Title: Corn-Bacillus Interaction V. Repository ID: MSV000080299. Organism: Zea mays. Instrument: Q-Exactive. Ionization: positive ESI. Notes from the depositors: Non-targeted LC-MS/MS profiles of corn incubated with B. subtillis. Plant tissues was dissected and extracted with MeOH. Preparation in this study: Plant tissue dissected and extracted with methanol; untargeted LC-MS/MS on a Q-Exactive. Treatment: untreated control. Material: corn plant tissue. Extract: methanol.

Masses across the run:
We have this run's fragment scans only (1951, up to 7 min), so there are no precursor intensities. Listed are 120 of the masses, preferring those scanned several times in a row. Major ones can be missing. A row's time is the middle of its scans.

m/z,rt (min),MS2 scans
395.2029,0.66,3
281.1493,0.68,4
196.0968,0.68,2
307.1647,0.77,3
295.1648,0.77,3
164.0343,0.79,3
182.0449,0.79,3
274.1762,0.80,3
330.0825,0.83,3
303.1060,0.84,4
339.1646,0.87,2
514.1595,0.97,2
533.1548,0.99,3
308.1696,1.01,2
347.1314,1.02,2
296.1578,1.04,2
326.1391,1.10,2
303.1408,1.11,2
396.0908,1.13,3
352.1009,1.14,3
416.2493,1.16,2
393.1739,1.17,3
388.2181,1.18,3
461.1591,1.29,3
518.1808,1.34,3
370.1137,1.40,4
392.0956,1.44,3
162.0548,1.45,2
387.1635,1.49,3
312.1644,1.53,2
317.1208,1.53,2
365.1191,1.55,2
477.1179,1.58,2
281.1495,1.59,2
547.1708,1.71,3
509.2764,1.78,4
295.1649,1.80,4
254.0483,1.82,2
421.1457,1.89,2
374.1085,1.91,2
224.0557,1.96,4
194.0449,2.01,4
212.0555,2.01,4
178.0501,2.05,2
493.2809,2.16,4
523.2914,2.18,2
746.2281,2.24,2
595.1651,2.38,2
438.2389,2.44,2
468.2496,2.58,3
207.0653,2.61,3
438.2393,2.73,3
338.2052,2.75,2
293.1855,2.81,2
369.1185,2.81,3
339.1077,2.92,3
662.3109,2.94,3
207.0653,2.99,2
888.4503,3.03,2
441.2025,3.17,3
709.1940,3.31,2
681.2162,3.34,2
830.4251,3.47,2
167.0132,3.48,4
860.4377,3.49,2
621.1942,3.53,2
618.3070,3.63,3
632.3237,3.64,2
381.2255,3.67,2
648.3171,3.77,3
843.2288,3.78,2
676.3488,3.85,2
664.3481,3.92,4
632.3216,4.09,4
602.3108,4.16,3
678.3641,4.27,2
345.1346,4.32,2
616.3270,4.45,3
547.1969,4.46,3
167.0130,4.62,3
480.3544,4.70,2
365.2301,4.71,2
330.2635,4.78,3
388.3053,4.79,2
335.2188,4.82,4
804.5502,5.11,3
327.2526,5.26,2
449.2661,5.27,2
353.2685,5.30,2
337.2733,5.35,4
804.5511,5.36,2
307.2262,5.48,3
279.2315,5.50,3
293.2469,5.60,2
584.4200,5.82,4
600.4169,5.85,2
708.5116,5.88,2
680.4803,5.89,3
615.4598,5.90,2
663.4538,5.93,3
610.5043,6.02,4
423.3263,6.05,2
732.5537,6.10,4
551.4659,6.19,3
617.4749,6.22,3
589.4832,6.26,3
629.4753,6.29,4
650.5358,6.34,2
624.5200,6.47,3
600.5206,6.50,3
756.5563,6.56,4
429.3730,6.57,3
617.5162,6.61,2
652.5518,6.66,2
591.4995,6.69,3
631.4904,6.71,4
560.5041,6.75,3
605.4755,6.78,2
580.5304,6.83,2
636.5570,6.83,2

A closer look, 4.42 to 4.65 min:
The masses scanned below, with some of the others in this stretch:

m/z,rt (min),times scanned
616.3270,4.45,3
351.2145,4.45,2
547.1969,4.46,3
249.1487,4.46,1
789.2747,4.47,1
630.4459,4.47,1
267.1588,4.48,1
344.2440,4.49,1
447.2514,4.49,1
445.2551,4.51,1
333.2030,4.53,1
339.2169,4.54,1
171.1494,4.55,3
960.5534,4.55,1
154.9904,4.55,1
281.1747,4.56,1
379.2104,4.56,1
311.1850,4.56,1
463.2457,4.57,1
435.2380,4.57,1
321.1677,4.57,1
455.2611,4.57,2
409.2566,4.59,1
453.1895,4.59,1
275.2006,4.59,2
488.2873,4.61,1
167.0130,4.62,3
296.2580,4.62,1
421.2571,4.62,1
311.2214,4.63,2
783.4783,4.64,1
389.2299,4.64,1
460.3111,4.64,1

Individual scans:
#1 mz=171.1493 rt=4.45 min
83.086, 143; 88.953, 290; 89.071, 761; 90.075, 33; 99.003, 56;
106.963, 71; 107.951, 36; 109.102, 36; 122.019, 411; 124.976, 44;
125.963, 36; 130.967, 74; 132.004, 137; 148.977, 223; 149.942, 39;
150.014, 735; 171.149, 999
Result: Ion formula probably C9H19N2O+. This spectrum alone may not be enough to confirm it.

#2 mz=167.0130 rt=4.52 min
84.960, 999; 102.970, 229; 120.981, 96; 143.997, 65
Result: Likely inorganic or metal-containing ion.

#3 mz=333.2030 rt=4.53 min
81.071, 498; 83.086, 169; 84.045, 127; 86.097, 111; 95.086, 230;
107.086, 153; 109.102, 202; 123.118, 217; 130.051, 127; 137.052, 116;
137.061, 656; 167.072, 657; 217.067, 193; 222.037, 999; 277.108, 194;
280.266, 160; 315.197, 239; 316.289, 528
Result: Fragments with one fitting formula: 130.051 C5H8NO3+, 123.118 C9H15+, 109.102 C8H13+, 107.086 C8H11+, 95.086 C7H11+, 86.097 C5H12N+, 84.045 C4H6NO+, 83.086 C6H11+, 81.071 C6H9+.

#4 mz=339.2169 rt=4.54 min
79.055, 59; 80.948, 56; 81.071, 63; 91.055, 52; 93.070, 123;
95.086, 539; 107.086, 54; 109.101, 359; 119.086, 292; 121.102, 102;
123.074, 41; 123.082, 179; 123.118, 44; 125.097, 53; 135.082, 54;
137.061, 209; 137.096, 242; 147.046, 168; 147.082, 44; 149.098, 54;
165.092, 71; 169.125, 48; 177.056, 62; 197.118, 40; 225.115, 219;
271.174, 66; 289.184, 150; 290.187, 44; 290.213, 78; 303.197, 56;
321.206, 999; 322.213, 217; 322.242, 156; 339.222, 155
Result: The ion is C19H31O5+.
Peak formulas, by exact mass:
  322.213 C19H30O4+•
  321.206 C19H29O4+ loss of H2O
  303.197 C19H27O3+ loss of 2 H2O
  197.118 C11H17O3+
  137.096 C9H13O+
  121.102 C9H13+
  119.086 C9H11+
  109.101 C8H13+
  107.086 C8H11+
  95.086 C7H11+
  93.070 C7H9+
  91.055 C7H7+
  81.071 C6H9+
  79.055 C6H7+

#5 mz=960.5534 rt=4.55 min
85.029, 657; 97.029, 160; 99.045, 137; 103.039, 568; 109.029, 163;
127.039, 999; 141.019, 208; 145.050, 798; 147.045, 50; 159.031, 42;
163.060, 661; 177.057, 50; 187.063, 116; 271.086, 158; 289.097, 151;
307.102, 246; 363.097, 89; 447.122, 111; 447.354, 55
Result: Ion formula probably C48H82NO18+.
Peak formulas, by exact mass:
  447.122 C29H19O5+
  307.102 C12H19O9+
  271.086 C15H13NO4+•
  187.063 C11H9NO2+•
  163.060 C6H11O5+
  145.050 C6H9O4+
  141.019 C6H5O4+
  127.039 C6H7O3+
  109.029 C6H5O2+
  103.039 C4H7O3+
  99.045 C5H7O2+
  85.029 C4H5O2+

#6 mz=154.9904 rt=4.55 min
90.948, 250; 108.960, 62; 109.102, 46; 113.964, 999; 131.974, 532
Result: Likely inorganic or metal-containing ion.

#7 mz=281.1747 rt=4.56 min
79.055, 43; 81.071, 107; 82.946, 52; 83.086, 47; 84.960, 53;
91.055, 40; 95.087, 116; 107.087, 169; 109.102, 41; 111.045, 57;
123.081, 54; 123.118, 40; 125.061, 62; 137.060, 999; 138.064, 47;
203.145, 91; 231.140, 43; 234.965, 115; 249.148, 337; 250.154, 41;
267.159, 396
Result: Likely formula C16H24O4 ([M+H]+, ion C16H25O4+).
Peak formulas, by exact mass:
  267.159 C15H23O4+ loss of CH2
  249.148 C15H21O3+ loss of CH4O
  137.060 C8H9O2+
  123.118 C9H15+
  123.081 C8H11O+
  111.045 C6H7O2+
  107.087 C8H11+
  91.055 C7H7+
  83.086 C6H11+
  81.071 C6H9+
  79.055 C6H7+

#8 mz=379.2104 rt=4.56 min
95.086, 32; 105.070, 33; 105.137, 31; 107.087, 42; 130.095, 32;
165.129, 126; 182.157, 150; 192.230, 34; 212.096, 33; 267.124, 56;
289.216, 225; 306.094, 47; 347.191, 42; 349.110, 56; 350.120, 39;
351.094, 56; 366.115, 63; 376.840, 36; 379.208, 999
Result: Fragments with one fitting formula: 105.070 C8H9+, 95.086 C7H11+.

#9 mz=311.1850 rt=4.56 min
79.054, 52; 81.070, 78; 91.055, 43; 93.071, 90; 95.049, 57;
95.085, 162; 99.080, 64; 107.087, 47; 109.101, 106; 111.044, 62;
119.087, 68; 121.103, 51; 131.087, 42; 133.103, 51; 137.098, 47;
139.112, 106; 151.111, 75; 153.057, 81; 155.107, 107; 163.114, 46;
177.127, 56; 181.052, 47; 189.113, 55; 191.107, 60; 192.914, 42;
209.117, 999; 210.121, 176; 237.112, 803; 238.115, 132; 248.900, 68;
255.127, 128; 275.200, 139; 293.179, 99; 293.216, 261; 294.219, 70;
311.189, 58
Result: Likely formula C17H26O5 ([M+H]+, ion C17H27O5+).
Peak formulas, by exact mass:
  311.189 C17H27O5+ (precursor)
  237.112 C13H17O4+ loss of C4H10O
  209.117 C12H17O3+
  191.107 C12H15O2+
  189.113 C9H17O4+
  177.127 C12H17O+
  155.107 C9H15O2+
  151.111 C10H15O+
  139.112 C9H15O+
  111.044 C6H7O2+
  109.101 C8H13+
  99.080 C6H11O+
  95.085 C7H11+
  95.049 C6H7O+
  93.071 C7H9+
  91.055 C7H7+
  81.070 C6H9+
  79.054 C6H7+

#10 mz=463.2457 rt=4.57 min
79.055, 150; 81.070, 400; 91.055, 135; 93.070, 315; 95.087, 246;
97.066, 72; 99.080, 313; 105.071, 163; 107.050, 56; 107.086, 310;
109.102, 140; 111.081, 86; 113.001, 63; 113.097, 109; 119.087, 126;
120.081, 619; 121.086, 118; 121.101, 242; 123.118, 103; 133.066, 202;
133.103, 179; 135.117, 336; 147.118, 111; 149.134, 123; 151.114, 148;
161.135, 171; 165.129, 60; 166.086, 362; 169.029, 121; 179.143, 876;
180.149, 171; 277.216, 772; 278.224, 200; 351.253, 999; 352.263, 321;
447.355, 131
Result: Fragments with one fitting formula: 135.117 C10H15+, 123.118 C9H15+, 121.101 C9H13+, 120.081 C8H10N+, 113.097 C7H13O+, 111.081 C7H11O+, 107.086 C8H11+, 107.050 C7H7O+, 95.087 C7H11+, 93.070 C7H9+, 91.055 C7H7+, 81.070 C6H9+, 79.055 C6H7+.

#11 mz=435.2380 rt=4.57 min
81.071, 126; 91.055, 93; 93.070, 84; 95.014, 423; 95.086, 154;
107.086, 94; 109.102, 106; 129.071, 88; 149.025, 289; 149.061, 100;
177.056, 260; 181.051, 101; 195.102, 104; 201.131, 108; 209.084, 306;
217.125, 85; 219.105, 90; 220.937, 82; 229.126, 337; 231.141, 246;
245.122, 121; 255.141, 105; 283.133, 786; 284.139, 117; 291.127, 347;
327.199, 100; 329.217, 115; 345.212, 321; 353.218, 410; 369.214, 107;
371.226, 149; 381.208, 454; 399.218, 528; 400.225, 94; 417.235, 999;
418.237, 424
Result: Neutral losses: 2 H2O to 399.218, 3 H2O to 381.208. Fragments with one fitting formula: 109.102 C8H13+, 107.086 C8H11+, 95.086 C7H11+, 93.070 C7H9+, 91.055 C7H7+, 81.071 C6H9+.

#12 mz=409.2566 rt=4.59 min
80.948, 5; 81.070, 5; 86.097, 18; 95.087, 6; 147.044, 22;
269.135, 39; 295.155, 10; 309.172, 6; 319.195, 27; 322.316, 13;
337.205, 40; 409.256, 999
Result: Fragments with one fitting formula: 86.097 C5H12N+, 81.070 C6H9+.

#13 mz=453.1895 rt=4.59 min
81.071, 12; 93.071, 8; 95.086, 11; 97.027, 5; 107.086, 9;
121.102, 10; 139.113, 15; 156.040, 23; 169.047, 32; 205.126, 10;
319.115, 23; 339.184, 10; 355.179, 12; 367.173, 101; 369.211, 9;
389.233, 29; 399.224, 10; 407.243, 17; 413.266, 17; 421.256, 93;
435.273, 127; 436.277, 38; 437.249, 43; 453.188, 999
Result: Ion formula probably C24H30NaO7+. Another ion of the same compound would help confirm this.

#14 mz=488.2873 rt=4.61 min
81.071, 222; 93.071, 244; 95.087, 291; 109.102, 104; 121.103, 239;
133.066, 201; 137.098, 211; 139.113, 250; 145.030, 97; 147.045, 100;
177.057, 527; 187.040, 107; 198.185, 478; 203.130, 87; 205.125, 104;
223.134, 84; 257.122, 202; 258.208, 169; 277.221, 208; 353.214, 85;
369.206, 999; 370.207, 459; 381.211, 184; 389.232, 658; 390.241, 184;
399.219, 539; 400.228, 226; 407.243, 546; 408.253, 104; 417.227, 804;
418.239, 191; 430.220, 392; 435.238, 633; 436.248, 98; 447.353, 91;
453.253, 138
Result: Neutral losses: H2O + NH3 to 453.253. Fragments with one fitting formula: 109.102 C8H13+, 95.087 C7H11+, 93.071 C7H9+, 81.071 C6H9+.

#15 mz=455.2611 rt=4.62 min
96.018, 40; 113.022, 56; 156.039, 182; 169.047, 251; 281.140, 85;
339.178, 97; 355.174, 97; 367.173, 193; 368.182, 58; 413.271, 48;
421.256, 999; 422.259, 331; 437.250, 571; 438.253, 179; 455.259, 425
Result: Ion formula probably C22H40NaO8+.

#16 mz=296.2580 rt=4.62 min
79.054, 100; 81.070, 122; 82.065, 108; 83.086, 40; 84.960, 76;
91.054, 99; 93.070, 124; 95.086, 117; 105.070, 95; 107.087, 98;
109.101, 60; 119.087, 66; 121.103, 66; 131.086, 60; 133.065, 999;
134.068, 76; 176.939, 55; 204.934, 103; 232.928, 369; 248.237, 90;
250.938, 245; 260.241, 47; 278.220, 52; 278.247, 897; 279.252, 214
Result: A weak lead: SPB 18:3;O2, C18H33NO2, [M+H]+.
Peak formulas, by exact mass:
  278.247 C18H32NO+ loss of H2O
  248.237 C17H30N+ loss of CH4O2
  133.065 C9H9O+
  131.086 C10H11+
  109.101 C8H13+
  105.070 C8H9+
  95.086 C7H11+
  93.070 C7H9+
  91.054 C7H7+
  83.086 C6H11+
  82.065 C5H8N+
  81.070 C6H9+
  79.054 C6H7+

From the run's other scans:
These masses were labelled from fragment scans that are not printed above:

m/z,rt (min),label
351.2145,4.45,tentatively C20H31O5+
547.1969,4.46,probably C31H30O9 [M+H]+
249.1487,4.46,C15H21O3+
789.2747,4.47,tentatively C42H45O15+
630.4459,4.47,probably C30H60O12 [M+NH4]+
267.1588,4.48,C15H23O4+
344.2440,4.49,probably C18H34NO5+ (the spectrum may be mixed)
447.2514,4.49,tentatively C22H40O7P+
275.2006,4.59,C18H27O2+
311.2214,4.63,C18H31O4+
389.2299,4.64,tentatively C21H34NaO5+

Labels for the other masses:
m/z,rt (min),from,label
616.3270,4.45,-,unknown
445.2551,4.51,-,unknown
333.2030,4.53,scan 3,unknown
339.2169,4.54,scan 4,C19H31O5+
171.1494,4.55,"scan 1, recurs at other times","tentatively C9H19N2O+ (perhaps background, or a peak's tail)"
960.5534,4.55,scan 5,tentatively C48H82NO18+
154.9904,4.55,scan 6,probably an inorganic or metal-containing ion
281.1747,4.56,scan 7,probably C16H24O4 [M+H]+
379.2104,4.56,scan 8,unknown
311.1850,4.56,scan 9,probably C17H26O5 [M+H]+
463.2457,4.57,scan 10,unknown
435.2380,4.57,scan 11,unknown
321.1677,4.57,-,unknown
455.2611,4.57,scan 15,tentatively C22H40NaO8+
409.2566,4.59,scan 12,unknown
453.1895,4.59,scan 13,tentatively C24H30NaO7+
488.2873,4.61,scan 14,unknown
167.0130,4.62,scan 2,probably an inorganic or metal-containing ion
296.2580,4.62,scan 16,"tentatively SPB 18:3;O2, C18H33NO2 [M+H]+"
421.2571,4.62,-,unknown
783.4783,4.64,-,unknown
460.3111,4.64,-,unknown